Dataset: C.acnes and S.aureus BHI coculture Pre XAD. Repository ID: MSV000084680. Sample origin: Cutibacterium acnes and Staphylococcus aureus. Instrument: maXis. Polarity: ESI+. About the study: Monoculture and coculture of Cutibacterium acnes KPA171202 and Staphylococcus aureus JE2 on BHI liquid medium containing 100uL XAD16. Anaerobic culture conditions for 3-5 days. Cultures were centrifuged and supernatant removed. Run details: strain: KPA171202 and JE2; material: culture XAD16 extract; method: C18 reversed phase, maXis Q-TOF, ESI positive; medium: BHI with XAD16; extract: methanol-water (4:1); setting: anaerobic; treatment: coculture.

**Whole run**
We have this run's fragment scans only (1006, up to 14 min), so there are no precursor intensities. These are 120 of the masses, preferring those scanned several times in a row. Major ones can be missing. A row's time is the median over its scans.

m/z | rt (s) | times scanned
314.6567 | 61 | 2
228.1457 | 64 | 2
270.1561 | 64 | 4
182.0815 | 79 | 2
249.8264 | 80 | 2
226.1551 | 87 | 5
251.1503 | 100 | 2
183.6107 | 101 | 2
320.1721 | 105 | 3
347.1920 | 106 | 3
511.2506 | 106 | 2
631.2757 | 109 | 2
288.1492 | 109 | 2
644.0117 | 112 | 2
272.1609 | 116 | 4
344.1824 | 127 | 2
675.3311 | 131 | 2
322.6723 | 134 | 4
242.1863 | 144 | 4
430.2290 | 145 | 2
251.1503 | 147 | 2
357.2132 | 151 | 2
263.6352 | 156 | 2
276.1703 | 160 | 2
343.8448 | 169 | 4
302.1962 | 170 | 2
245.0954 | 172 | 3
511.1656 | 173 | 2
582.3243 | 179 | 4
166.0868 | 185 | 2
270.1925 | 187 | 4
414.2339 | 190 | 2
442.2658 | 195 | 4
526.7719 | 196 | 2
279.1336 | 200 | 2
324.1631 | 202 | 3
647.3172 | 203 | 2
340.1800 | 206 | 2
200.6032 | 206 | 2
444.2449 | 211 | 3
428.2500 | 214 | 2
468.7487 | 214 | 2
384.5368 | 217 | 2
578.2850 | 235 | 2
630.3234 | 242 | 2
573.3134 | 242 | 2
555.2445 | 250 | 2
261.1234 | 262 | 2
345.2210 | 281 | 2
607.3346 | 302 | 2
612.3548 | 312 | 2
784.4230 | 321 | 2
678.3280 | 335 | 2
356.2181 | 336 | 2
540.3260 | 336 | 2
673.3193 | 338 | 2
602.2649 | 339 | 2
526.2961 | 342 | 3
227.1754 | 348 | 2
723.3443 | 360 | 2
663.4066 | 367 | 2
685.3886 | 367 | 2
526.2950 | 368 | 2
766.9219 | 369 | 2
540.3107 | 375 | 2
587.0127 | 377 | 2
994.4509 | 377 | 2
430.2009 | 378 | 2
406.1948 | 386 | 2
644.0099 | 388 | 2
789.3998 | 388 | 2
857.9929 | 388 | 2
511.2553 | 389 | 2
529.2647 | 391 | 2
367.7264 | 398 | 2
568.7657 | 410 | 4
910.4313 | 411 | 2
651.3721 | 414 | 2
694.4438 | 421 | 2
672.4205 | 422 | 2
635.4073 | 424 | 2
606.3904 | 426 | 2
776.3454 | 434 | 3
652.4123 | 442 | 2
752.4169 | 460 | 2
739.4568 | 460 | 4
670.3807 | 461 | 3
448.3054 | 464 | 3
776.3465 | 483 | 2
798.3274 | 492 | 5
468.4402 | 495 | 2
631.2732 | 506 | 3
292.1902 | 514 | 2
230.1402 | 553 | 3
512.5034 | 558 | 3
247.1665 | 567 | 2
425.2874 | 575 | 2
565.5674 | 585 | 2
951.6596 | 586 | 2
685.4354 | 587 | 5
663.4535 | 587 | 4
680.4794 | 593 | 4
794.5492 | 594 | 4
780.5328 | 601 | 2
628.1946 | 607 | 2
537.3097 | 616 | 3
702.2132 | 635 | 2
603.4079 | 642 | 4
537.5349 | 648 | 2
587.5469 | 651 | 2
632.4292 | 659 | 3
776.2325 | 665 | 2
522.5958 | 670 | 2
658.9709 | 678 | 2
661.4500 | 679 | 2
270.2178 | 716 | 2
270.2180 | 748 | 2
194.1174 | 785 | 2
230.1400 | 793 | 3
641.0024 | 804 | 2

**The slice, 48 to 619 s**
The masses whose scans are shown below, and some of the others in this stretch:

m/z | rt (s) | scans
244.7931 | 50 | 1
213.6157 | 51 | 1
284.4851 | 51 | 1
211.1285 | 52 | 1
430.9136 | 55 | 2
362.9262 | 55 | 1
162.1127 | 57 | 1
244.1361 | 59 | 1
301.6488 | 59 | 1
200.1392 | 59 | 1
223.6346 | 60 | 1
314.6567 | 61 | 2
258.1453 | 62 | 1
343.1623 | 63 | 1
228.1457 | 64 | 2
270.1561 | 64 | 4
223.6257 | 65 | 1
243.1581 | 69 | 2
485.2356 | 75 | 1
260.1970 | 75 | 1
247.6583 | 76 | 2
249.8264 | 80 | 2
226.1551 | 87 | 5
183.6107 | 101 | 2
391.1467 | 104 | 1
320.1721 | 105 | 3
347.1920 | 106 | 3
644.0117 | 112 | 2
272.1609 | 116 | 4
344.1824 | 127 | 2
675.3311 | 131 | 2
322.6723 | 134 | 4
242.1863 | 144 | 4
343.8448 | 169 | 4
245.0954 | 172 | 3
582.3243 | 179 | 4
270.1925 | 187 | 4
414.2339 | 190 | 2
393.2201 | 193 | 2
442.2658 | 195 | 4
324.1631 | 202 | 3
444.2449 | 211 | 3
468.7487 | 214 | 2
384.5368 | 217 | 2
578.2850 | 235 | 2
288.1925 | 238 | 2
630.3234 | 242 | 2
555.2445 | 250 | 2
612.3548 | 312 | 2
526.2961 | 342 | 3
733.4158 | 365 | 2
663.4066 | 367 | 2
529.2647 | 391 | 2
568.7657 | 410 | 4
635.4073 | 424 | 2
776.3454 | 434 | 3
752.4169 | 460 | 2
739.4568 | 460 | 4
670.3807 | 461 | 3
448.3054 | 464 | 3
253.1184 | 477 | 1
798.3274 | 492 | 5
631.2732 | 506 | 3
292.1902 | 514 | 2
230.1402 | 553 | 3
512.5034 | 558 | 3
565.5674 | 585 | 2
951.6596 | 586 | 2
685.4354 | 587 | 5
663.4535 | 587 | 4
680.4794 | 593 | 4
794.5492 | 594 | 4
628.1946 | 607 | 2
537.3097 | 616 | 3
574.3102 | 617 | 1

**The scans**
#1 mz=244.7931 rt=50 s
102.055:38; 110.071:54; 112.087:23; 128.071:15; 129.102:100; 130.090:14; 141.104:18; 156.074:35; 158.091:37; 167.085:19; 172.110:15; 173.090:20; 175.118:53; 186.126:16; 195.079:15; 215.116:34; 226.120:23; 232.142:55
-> Unassigned.

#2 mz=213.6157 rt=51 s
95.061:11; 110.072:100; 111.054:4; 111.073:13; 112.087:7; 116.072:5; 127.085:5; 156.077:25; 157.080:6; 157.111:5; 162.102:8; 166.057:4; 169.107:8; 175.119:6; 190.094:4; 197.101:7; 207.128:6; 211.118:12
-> No confident match or formula.

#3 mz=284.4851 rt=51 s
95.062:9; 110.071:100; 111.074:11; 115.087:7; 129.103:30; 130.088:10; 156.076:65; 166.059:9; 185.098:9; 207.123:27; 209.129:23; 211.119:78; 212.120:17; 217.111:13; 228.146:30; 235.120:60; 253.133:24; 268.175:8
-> No annotation.

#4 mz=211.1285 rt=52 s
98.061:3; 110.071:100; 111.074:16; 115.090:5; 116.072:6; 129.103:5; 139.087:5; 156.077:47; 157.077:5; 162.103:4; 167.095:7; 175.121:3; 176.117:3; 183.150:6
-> Fragments with one fitting formula: 110.071 C5H8N3+. Possible markers: 110.071 (histidine immonium).

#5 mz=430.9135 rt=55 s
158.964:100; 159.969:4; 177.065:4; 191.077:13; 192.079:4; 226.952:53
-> Likely salt cluster ion.

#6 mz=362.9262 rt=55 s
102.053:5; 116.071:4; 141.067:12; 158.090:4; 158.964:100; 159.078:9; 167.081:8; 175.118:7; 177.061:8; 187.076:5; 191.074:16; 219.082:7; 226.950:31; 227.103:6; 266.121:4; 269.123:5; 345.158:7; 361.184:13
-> Likely salt cluster ion.

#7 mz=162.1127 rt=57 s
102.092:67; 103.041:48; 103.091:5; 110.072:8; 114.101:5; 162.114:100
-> Composition C7H16NO3+; not identified further. This scan alone may not settle the call.
Peak formulas, by exact mass:
- 102.092 = C5H12NO+
- 162.114 = precursor

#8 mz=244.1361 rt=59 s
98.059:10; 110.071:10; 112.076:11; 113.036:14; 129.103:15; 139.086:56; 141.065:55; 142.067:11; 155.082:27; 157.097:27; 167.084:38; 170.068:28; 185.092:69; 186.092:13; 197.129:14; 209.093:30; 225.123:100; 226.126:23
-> Fragments with one fitting formula: 112.076 C6H10NO+.

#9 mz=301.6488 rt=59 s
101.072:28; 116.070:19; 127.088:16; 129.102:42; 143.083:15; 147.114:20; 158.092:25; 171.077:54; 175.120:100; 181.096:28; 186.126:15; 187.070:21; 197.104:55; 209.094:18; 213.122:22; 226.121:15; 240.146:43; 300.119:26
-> No confident match or formula.

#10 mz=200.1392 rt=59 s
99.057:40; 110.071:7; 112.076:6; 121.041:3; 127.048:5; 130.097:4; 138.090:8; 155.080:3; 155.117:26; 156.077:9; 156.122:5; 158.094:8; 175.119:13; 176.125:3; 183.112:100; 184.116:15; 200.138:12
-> Tentative composition C9H18N3O2+. This scan alone may not settle the call.
Peak formulas, by exact mass:
- 110.071 = C5H8N3+
- 112.076 = C6H10NO+
- 130.097 = C5H12N3O+
- 156.077 = C6H10N3O2+
- 183.112 = C9H15N2O2+

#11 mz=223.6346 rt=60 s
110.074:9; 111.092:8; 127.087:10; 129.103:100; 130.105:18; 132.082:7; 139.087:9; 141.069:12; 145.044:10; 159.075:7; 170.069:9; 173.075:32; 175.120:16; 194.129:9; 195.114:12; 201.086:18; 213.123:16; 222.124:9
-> Unknown.

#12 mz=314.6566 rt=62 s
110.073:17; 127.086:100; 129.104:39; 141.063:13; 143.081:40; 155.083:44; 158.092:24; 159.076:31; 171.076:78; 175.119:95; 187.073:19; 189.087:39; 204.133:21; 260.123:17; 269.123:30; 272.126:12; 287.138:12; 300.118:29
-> No annotation.

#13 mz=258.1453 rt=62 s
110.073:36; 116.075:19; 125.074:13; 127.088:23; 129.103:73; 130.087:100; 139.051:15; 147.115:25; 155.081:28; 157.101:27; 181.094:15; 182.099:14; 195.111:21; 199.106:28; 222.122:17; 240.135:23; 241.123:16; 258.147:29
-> Ion C11H20N3O4+, likely [M+H]+ of C11H19N3O4; structure open. This scan alone may not settle the call.
Peak formulas, by exact mass:
- 129.103 = C6H13N2O+
- 130.087 = C6H12NO2+
- 139.051 = C6H7N2O2+
- 155.081 = C7H11N2O2+
- 240.135 = C11H18N3O3+
- 258.147 = precursor
Chance of each structure:
- PyroGlu-Lys, NCCCCC(NC(=O)C1CCC(=O)N1)C(=O)O as [M+H]+ (8%)
- H-Glu-Lys-OH, NCCCCC(NC(=O)C(N)CCC(=O)O)C(=O)O as [M+H-H2O]+ (3%)
- other (89%)

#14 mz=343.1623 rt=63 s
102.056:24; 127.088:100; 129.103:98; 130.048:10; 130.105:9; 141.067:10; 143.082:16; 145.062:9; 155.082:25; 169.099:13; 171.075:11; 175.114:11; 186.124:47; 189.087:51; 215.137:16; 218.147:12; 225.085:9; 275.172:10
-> Fragments with one fitting formula: 143.082 C6H11N2O2+, 141.067 C6H9N2O2+.

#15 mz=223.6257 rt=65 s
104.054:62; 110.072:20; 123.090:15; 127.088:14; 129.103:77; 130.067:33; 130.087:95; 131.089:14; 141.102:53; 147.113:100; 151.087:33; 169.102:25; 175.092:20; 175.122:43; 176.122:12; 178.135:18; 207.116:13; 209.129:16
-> Not annotated.

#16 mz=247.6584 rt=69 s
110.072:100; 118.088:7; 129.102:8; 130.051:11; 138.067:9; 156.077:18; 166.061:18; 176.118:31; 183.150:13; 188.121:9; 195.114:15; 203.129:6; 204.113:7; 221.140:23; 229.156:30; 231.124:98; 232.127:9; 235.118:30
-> Not annotated.

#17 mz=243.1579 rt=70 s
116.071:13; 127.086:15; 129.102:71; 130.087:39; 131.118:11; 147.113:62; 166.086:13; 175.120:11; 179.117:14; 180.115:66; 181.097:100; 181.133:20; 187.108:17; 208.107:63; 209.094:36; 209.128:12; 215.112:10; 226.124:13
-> Unassigned.

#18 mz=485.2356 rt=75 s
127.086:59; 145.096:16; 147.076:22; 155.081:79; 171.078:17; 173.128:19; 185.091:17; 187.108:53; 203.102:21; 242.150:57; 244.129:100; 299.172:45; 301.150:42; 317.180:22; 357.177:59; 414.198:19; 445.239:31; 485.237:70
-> Fragments with one fitting formula: 155.081 C7H11N2O2+.

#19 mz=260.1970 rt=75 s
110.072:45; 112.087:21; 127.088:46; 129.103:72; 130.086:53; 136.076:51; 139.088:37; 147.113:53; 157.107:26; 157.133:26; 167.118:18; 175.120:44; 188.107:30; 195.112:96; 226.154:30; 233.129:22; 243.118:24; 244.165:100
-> Ion C12H26N3O3+, likely [M+H]+ of C12H25N3O3; structure open. This scan alone may not settle the call.
Peak formulas, by exact mass:
- 110.072 = C5H8N3+
- 112.087 = C5H10N3+
- 127.088 = C6H11N2O+
- 129.103 = C6H13N2O+
- 130.086 = C6H12NO2+
- 136.076 = C8H10NO+
- 139.088 = C7H11N2O+
- 147.113 = C6H15N2O2+
- 167.118 = C9H15N2O+
- 226.154 = C11H20N3O2+
- 244.165 = C11H22N3O3+

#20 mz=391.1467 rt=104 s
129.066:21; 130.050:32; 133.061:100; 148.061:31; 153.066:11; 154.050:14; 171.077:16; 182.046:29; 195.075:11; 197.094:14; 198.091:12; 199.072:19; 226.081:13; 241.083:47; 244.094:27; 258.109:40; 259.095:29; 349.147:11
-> [M+H]+ of C14H22N4O9; a weak lead is Glu-Glu-Asn, NC(=O)CC(NC(=O)C(CCC(=O)O)NC(=O)C(N)CCC(=O)O)C(=O)O or something close to it.
Peak formulas, by exact mass:
- 129.066 = C5H9N2O2+
- 130.050 = C5H8NO3+
- 133.061 = C4H9N2O3+
- 148.061 = C5H10NO4+
- 153.066 = C7H9N2O2+
- 154.050 = C7H8NO3+
- 171.077 = C7H11N2O3+
- 197.094 = C12H11N3+•
- 198.091 = C13H12NO+
- 199.072 = C8H11N2O4+
- 226.081 = C9H12N3O4+
- 241.083 = C10H13N2O5+
- 244.094 = C11H16O6+•
- 258.109 = C10H16N3O5+
- 259.095 = C13H13N3O3+•
- 349.147 = C13H23N3O8+•

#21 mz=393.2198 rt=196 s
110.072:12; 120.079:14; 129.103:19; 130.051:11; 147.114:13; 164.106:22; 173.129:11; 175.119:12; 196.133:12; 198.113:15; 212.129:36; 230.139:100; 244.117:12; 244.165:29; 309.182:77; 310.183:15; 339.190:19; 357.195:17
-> Fragments with one fitting formula: 173.129 C8H17N2O2+, 129.103 C6H13N2O+.

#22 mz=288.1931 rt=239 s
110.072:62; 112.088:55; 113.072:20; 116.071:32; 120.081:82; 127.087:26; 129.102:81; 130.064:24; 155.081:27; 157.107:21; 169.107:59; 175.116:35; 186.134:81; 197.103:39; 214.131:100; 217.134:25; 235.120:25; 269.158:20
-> Ion C13H26N3O4+, likely [M+H]+ of C13H25N3O4; structure open. This scan alone may not settle the call.
Peak formulas, by exact mass:
- 110.072 = C5H8N3+
- 112.088 = C5H10N3+
- 116.071 = C5H10NO2+
- 120.081 = C8H10N+
- 127.087 = C6H11N2O+
- 129.102 = C6H13N2O+
- 155.081 = C7H11N2O2+
- 217.134 = C13H17N2O+

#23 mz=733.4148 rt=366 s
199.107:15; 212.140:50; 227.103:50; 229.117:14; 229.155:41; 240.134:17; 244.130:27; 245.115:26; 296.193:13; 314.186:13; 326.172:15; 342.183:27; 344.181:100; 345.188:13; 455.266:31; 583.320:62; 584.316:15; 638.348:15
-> Unknown.

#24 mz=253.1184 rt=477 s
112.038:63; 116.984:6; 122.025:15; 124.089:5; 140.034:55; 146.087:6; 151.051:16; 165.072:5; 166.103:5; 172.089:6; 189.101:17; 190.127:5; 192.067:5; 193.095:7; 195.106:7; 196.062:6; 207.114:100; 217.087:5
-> Mass differences fit CH2O2 to 207.114. Fragments with one fitting formula: 140.034 C6H6NO3+.

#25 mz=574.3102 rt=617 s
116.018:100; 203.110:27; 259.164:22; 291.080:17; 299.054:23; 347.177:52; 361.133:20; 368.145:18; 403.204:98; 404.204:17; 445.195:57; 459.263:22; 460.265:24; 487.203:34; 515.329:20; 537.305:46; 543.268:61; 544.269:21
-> Mass differences fit CH5N to 543.268.

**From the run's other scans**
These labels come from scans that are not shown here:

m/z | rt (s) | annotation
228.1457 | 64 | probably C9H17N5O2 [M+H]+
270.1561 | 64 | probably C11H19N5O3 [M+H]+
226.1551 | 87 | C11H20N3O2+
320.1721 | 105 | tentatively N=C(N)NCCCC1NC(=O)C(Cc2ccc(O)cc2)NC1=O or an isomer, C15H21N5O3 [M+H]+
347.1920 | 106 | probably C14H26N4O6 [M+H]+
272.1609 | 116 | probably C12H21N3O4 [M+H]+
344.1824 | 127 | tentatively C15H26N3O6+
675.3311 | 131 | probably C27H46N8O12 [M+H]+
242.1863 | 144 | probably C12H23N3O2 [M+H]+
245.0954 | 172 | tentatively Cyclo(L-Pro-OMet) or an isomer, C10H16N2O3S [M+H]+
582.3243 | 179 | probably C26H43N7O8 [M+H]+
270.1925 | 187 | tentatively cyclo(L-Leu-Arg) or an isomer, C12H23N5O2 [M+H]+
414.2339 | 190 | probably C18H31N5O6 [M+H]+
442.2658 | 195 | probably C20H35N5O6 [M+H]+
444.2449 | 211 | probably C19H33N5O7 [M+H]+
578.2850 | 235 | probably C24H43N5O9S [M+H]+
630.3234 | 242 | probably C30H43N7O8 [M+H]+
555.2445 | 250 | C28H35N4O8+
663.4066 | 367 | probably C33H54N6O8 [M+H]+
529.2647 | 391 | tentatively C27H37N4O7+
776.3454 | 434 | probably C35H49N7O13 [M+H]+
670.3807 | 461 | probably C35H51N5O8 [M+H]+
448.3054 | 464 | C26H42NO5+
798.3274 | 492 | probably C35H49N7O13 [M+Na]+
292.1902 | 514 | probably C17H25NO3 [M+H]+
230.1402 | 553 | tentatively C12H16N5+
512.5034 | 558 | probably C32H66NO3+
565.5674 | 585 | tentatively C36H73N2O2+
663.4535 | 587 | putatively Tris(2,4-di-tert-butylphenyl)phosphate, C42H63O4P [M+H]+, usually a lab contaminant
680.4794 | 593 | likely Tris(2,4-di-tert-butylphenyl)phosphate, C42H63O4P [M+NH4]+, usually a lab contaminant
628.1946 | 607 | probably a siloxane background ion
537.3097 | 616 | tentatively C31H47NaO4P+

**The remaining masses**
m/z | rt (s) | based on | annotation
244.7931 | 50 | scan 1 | not assigned
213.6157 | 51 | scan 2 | not assigned
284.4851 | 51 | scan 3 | not assigned
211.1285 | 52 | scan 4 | not assigned
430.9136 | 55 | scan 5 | probably a salt cluster ion
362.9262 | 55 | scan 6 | probably a salt cluster ion
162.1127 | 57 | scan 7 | probably C7H16NO3+
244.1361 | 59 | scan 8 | not assigned
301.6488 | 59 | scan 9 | not assigned
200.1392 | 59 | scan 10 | tentatively C9H18N3O2+
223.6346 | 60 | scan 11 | not assigned
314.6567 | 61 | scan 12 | not assigned
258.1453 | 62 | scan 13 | probably C11H19N3O4 [M+H]+
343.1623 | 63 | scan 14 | not assigned
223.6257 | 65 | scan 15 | not assigned
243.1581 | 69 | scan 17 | not assigned
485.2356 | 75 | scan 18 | not assigned
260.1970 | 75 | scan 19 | probably C12H25N3O3 [M+H]+
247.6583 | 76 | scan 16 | not assigned
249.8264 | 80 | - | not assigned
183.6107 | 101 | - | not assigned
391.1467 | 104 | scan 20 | tentatively Glu-Glu-Asn or an isomer, C14H22N4O9 [M+H]+
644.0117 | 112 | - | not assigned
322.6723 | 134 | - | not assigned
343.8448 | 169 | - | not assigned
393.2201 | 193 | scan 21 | not assigned
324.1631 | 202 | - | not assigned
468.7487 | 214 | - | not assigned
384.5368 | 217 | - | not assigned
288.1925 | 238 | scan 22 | probably C13H25N3O4 [M+H]+
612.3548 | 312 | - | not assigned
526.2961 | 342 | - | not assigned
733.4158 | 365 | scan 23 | not assigned
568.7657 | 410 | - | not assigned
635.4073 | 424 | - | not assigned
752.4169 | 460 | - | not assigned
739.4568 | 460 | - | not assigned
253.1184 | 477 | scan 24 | not assigned
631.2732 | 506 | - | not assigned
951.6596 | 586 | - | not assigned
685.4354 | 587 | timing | probably [M+Na]+ of the molecule that gives 663.4535 (putatively Tris(2,4-di-tert-butylphenyl)phosphate), usually a lab contaminant
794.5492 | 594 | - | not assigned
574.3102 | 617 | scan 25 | not assigned

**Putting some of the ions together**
- At 587 s, 2 masses probably come from one molecule, putatively Tris(2,4-di-tert-butylphenyl)phosphate (C42H63O4P), usually a lab contaminant: 663.4535 [M+H]+ and 685.4354 [M+Na]+.